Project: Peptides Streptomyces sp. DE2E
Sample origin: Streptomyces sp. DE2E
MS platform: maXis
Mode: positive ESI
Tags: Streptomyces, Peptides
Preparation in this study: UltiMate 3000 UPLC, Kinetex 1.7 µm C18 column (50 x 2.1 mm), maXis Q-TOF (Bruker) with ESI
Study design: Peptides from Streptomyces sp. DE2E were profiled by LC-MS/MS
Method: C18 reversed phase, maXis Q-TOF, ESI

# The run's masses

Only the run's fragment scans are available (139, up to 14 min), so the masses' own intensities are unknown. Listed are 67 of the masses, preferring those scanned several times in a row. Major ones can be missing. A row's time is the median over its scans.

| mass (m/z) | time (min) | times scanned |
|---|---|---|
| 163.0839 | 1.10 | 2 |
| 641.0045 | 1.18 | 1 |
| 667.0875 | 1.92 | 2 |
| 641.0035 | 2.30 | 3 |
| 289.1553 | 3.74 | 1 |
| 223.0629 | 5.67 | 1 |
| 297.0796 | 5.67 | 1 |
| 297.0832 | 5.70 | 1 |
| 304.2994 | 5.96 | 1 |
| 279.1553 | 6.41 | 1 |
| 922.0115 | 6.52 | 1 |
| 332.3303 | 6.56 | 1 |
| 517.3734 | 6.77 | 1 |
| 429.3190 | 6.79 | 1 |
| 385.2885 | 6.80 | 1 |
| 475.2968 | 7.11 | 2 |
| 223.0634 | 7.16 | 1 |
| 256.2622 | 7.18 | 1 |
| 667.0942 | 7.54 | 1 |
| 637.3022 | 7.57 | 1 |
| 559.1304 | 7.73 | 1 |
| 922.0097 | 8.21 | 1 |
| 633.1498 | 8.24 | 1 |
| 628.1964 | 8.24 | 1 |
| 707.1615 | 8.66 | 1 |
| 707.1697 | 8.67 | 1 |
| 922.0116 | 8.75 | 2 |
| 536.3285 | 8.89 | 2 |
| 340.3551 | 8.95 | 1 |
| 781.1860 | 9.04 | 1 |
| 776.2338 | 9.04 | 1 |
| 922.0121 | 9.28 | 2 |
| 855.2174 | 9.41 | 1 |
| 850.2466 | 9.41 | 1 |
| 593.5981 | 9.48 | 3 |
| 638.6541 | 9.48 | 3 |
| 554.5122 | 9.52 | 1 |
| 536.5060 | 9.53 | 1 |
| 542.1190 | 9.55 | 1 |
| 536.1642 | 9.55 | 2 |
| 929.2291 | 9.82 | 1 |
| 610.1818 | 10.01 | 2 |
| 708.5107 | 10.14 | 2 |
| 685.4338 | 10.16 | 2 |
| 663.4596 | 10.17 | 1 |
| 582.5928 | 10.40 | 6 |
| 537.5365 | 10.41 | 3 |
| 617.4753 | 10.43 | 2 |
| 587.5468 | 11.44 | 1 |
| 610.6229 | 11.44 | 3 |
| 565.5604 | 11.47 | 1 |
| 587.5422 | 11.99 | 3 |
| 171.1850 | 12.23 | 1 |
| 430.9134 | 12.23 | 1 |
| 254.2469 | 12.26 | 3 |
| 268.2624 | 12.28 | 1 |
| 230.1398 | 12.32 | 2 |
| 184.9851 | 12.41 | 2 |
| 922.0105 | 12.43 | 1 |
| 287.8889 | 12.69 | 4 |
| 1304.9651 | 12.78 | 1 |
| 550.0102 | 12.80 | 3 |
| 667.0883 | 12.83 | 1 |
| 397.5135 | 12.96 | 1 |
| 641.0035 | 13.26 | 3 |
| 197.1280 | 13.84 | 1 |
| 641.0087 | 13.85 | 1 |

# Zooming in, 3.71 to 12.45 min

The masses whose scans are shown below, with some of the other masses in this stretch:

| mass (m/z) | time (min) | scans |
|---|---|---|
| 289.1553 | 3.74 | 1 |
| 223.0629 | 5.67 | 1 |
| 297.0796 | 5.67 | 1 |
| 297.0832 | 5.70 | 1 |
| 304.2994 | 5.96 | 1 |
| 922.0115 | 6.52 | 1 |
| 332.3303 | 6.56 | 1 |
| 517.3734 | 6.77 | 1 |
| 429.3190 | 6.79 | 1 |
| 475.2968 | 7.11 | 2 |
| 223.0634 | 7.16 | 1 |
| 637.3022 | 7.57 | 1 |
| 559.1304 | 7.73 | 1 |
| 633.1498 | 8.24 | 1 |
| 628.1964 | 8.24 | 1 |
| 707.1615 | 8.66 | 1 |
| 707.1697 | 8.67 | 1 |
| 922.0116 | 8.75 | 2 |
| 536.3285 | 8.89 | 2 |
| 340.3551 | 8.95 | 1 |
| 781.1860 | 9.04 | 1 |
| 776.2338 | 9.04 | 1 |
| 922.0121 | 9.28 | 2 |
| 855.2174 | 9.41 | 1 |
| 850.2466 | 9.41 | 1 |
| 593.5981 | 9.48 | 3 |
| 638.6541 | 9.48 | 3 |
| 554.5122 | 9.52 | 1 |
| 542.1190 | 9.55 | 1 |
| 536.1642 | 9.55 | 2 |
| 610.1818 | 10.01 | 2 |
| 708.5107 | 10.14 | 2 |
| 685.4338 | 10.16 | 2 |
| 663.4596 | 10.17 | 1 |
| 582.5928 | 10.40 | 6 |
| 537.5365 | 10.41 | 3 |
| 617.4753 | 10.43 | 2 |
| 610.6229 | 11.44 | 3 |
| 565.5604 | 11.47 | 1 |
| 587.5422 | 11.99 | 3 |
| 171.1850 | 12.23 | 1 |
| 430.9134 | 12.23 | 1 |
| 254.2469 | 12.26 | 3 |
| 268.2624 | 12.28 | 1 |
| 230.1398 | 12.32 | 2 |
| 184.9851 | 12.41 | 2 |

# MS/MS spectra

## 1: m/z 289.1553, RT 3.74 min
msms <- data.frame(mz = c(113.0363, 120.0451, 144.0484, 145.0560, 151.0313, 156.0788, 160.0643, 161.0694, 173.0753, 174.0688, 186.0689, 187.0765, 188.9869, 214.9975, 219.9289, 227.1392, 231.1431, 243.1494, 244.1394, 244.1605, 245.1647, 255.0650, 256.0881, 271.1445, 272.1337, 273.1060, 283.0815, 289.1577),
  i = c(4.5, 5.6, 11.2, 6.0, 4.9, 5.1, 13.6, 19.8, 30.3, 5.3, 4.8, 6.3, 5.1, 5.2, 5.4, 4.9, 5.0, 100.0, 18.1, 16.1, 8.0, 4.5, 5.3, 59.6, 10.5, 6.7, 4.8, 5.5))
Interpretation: C16H21N2O3+; most likely C16H20N2O3 as [M+H]+. No structure assigned. Estimated probability 0.84.
Annotated peaks: 289.1577 = C16H21N2O3+ (precursor); 271.1445 = C16H19N2O2+ (loss of H2O); 243.1494 = C15H19N2O+ (loss of CH2O2); 120.0451 = C7H6NO+ (loss of C9H15NO2)

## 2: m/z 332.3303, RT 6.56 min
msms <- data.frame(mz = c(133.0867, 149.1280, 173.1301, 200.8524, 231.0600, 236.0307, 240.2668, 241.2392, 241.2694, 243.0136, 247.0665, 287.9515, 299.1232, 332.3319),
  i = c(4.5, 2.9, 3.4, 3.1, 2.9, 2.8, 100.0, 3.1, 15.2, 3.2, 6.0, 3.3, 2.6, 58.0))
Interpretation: Tentative composition C23H42N+.

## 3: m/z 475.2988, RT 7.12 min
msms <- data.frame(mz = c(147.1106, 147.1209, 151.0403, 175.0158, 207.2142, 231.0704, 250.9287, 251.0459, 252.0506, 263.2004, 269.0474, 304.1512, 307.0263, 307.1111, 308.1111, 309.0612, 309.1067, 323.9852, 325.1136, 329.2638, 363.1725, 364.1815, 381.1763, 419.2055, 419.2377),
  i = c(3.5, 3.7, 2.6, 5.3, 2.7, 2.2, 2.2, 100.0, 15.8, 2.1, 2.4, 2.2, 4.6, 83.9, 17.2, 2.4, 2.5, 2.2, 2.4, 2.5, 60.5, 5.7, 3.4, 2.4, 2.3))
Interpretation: C28H44O4P+; most likely C28H43O4P as [M+H]+. No structure assigned. Estimated probability 0.88.
Annotated peaks: 363.1725 = C20H28O4P+ (loss of C8H16); 251.0459 = C12H12O4P+; 175.0158 = C6H8O4P+

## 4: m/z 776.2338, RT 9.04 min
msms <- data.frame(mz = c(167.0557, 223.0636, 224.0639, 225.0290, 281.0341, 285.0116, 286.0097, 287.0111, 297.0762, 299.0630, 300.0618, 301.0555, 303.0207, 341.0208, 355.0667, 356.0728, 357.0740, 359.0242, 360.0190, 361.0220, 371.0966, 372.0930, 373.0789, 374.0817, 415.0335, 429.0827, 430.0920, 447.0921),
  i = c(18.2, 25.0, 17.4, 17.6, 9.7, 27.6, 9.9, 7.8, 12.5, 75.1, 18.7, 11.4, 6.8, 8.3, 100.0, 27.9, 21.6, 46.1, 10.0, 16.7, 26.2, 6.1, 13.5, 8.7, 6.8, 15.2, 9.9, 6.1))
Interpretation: Reads as siloxane background ion. Estimated probability 0.95.

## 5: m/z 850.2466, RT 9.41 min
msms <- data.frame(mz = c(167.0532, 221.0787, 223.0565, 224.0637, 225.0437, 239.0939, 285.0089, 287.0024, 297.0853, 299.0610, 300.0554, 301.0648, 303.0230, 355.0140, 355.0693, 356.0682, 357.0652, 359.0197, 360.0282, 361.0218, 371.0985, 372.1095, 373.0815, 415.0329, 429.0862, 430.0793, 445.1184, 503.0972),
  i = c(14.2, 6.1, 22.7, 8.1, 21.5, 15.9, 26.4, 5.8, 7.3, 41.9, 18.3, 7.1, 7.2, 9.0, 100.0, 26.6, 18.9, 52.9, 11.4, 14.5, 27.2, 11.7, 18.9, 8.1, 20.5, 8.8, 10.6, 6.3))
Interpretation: Reads as siloxane background ion. Estimated probability 0.95.

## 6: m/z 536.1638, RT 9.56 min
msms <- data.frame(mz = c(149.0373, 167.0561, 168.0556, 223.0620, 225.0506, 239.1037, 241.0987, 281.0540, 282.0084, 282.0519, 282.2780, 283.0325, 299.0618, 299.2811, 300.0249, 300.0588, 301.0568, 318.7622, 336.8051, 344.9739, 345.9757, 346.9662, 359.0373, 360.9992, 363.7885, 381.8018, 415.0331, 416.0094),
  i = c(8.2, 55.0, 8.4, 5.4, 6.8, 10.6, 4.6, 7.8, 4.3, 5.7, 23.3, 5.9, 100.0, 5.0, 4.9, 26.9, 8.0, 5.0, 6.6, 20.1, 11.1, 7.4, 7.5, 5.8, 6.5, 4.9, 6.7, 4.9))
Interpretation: Reads as siloxane background ion. This scan alone may not settle the call. Estimated probability 0.93.

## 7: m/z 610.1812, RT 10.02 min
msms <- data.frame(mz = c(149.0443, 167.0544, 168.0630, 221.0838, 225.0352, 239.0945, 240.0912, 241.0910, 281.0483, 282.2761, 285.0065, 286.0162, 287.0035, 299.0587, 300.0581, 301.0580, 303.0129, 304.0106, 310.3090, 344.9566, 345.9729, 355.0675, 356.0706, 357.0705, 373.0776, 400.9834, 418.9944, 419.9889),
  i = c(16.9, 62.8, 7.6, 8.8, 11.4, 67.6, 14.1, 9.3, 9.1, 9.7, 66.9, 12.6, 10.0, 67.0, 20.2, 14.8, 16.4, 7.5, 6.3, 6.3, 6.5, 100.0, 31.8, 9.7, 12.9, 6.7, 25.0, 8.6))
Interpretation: Reads as siloxane background ion. This scan alone may not settle the call. Estimated probability 0.93.

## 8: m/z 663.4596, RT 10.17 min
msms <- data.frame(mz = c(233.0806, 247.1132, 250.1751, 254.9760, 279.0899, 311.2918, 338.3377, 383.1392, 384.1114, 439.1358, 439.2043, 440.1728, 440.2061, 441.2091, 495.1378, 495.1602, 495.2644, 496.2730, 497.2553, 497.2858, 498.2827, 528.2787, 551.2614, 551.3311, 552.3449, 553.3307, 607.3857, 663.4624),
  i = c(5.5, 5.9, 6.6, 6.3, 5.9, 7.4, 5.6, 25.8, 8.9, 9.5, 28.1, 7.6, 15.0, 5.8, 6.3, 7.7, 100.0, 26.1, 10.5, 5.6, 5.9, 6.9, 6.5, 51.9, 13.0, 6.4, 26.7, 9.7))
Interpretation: Tentative composition C42H64O4P+. Estimated probability 0.89.
Annotated peaks: 496.2730 = C30H41O4P+•; 495.2644 = C30H40O4P+ (loss of C12H24); 439.2043 = C26H32O4P+
Candidates for C42H63O4P [M+H]+, with the chance of each: Tris(2,4-di-tert-butylphenyl)phosphate, CC(C)(C)c1ccc(OP(=O)(Oc2ccc(C(C)(C)C)cc2C(C)(C)C)Oc2ccc(C(C)(C)C)cc2C(C)(C)C)c(C(C)(C)C)c1 19%; tris(2,5-ditert-butylphenyl) phosphate, CC(C)(C)c1ccc(C(C)(C)C)c(OP(=O)(Oc2cc(C(C)(C)C)ccc2C(C)(C)C)Oc2cc(C(C)(C)C)ccc2C(C)(C)C)c1 4%; none of these 77%

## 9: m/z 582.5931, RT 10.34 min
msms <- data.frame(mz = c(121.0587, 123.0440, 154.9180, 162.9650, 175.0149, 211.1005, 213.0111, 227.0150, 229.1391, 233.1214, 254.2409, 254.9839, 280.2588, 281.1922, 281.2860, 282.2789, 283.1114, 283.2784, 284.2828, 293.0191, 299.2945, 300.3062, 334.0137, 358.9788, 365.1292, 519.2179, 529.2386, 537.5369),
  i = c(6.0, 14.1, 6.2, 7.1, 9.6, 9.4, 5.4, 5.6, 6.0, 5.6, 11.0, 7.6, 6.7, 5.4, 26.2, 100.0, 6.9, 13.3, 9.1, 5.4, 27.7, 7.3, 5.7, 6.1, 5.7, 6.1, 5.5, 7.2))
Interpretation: Tentatively N-[2-(hexadecanoylamino)ethyl]octadecanamide, CCCCCCCCCCCCCCCCCC(=O)NCCNC(=O)CCCCCCCCCCCCCCC or a related isomer (C36H72N2O2, [M+NH4]+). This scan alone may not settle the call. Estimated probability 0.67.
Annotated peaks: 537.5369 = C34H69N2O2+ (loss of C2H7N); 299.2945 = C19H39O2+; 282.2789 = C18H36NO+; 123.0440 = C7H7O2+

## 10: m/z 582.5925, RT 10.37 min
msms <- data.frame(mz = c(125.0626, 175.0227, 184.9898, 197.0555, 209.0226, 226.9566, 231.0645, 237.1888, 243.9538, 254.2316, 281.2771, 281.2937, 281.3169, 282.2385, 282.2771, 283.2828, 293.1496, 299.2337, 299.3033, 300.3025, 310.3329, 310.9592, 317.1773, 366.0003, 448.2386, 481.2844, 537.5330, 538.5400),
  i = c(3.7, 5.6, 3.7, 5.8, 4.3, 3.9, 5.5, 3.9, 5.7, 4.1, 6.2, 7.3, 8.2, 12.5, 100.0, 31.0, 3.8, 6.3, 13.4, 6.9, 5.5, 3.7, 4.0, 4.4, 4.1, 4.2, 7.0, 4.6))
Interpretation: Tentative composition C36H76N3O2+. This scan alone may not settle the call.

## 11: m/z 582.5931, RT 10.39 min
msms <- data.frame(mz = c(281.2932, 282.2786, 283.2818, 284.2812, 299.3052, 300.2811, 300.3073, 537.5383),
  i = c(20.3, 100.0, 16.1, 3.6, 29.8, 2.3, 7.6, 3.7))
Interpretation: [M+NH4]+ of C36H72N2O2; probably N-[2-(hexadecanoylamino)ethyl]octadecanamide, CCCCCCCCCCCCCCCCCC(=O)NCCNC(=O)CCCCCCCCCCCCCCC or a near isomer. Estimated probability 0.70.
Annotated peaks: 299.3052 = C18H39N2O+; 282.2786 = C18H36NO+

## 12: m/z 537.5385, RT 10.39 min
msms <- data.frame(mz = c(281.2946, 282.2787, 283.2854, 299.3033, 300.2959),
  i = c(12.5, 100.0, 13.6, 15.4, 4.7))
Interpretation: Tentatively N-[2-(hexadecanoylamino)ethyl]hexadecanamide, CCCCCCCCCCCCCCCC(=O)NCCNC(=O)CCCCCCCCCCCCCCC or a related isomer (C34H68N2O2, [M+H]+). Estimated probability 0.66.
Annotated peaks: 282.2787 = C18H36NO+; 281.2946 = C18H37N2+

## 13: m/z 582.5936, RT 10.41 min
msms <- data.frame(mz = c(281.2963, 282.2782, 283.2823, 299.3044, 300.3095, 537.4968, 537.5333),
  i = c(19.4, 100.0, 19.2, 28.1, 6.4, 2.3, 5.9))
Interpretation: [M+NH4]+ of C36H72N2O2; probably N-[2-(hexadecanoylamino)ethyl]octadecanamide, CCCCCCCCCCCCCCCCCC(=O)NCCNC(=O)CCCCCCCCCCCCCCC or a near isomer. Estimated probability 0.71.
Annotated peaks: 282.2782 = C18H36NO+

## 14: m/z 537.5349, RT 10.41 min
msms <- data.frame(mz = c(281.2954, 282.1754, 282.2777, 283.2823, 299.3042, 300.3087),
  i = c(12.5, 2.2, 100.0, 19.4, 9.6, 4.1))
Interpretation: Composition C34H69N2O2+; not identified further.

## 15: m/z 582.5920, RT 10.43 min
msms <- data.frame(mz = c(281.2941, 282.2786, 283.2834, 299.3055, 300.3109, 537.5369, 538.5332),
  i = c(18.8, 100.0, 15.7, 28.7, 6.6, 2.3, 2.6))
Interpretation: [M+NH4]+ of C36H72N2O2; probably N-[2-(hexadecanoylamino)ethyl]octadecanamide, CCCCCCCCCCCCCCCCCC(=O)NCCNC(=O)CCCCCCCCCCCCCCC or a near isomer. Estimated probability 0.71.
Annotated peaks: 299.3055 = C18H39N2O+; 282.2786 = C18H36NO+

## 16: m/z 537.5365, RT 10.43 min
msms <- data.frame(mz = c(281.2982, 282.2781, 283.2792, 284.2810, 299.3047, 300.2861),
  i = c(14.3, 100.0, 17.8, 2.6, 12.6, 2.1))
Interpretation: Composition C34H69N2O2+; not identified further.

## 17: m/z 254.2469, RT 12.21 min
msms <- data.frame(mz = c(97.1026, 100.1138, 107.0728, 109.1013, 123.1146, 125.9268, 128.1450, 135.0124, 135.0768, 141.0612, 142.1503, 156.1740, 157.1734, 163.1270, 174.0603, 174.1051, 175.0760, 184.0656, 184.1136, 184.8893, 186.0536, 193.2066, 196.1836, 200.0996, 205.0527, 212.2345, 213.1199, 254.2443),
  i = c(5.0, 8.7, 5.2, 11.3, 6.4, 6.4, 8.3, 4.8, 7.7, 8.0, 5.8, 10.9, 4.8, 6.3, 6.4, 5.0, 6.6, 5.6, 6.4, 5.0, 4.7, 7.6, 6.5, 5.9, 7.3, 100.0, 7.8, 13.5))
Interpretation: Tentative composition C16H32NO+. This scan alone may not settle the call. Much of the strong signal is not assigned to this ion.

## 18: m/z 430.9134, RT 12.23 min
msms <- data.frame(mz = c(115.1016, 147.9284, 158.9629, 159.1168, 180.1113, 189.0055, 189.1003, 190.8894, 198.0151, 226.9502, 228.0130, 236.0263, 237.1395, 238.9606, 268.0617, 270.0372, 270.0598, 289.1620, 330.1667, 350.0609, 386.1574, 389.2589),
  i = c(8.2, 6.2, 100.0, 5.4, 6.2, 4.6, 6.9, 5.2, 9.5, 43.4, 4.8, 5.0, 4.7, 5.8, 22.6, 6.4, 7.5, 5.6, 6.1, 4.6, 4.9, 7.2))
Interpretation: Reads as salt cluster ion. Estimated probability 0.91.

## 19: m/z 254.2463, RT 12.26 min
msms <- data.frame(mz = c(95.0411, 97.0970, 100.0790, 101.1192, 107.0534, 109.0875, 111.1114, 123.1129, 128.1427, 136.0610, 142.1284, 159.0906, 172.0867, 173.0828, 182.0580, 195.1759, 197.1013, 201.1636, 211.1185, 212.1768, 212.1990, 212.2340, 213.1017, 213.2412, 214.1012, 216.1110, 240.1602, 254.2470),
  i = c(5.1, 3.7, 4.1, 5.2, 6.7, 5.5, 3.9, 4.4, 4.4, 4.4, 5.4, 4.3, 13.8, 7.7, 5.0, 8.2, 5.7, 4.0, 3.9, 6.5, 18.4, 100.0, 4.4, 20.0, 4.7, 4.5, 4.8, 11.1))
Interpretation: Tentative composition C16H32NO+. This scan alone may not settle the call. Much of the strong signal is not assigned to this ion.

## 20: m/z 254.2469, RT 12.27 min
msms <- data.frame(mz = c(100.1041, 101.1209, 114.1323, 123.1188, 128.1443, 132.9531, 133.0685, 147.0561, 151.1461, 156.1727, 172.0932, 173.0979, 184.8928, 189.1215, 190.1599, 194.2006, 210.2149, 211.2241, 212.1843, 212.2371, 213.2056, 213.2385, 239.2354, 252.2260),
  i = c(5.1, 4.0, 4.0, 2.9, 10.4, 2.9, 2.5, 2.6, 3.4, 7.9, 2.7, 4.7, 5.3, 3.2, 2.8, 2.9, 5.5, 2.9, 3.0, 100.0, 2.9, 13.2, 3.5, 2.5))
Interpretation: Tentative composition C16H32NO+. Estimated probability 0.79.
Annotated peaks: 212.2371 = C14H30N+ (loss of C2H2O); 128.1443 = C8H18N+ (loss of C8H14O)

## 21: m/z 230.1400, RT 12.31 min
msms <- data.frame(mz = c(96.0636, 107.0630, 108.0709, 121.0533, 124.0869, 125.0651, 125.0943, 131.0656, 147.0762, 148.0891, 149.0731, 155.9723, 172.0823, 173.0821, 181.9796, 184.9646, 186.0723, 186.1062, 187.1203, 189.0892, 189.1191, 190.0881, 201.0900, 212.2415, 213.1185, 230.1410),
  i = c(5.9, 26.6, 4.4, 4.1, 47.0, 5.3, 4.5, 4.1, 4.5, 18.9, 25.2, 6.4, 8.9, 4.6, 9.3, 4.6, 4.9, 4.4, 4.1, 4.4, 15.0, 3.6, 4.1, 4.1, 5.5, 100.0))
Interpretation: Tentative composition C12H16N5+. This ion alone may not settle the call.

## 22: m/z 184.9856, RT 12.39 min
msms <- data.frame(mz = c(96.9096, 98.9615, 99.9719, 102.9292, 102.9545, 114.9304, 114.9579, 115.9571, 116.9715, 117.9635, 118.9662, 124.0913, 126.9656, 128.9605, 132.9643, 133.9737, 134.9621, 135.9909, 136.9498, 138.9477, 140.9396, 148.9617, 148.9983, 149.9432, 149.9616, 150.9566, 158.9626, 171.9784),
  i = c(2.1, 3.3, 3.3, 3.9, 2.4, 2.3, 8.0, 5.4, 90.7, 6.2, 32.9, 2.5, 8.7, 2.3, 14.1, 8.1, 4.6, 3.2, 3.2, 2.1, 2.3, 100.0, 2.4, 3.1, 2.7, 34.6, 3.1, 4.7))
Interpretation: Reads as inorganic or metal-containing ion. Estimated probability 0.80.

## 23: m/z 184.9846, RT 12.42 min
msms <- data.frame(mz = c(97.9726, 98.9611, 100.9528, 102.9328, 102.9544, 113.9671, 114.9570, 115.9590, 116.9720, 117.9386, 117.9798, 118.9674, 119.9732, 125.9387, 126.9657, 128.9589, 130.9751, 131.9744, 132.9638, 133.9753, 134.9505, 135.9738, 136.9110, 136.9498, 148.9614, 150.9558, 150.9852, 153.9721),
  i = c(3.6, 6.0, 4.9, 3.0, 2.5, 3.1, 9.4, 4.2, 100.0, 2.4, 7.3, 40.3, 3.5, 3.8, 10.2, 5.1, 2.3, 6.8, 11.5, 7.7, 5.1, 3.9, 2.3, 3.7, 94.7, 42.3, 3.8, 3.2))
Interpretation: Reads as inorganic or metal-containing ion. Estimated probability 0.80.

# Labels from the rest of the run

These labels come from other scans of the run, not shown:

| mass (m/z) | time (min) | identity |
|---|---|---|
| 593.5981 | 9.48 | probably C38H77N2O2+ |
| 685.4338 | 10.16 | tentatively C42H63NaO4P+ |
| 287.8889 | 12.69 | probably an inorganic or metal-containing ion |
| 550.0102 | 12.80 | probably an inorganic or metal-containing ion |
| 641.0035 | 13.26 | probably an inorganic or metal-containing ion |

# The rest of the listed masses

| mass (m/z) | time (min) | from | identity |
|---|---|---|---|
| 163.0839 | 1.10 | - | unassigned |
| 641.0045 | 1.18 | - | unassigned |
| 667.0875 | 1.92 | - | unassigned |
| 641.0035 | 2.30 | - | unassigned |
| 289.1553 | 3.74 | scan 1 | probably C16H20N2O3 [M+H]+ |
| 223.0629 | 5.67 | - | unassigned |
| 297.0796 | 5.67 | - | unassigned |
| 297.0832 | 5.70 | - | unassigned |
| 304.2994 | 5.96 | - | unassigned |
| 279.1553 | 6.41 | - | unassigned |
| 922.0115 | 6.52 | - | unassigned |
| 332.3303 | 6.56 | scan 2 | tentatively C23H42N+ |
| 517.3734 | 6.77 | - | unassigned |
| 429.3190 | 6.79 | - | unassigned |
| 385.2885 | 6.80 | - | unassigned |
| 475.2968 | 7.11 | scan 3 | probably C28H43O4P [M+H]+ |
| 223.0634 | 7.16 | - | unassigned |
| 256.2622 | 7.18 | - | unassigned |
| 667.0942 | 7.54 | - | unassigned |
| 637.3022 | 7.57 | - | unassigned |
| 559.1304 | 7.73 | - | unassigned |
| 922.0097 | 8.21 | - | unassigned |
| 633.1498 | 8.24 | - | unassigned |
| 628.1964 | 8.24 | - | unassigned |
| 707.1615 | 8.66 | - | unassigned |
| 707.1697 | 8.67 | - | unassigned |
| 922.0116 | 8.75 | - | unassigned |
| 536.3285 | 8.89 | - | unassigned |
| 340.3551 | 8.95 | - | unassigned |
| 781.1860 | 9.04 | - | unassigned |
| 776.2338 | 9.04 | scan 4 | probably a siloxane background ion |
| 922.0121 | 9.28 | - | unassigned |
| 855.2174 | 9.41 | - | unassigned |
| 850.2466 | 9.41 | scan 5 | probably a siloxane background ion |
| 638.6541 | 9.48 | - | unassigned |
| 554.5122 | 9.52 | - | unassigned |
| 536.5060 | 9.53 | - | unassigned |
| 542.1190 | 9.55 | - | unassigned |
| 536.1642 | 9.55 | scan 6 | probably a siloxane background ion |
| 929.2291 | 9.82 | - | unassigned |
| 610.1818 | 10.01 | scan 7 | probably a siloxane background ion |
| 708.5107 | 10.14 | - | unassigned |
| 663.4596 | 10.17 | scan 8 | tentatively C42H64O4P+ |
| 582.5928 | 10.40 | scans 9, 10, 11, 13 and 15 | likely N-[2-(hexadecanoylamino)ethyl]octadecanamide or an isomer, C36H72N2O2 [M+NH4]+, usually a lab contaminant |
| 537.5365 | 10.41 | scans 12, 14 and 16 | tentatively N-[2-(hexadecanoylamino)ethyl]hexadecanamide or an isomer, C34H68N2O2 [M+H]+, usually a lab contaminant |
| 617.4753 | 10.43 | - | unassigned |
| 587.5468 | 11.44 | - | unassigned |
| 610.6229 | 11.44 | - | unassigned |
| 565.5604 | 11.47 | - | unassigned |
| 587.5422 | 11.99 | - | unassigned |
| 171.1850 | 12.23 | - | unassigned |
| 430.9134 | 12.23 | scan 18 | probably a salt cluster ion |
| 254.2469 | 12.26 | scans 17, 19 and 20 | tentatively C16H32NO+ (the spectrum may be mixed) |
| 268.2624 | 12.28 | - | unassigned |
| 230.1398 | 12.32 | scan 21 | tentatively C12H16N5+ |
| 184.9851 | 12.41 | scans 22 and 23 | probably an inorganic or metal-containing ion |
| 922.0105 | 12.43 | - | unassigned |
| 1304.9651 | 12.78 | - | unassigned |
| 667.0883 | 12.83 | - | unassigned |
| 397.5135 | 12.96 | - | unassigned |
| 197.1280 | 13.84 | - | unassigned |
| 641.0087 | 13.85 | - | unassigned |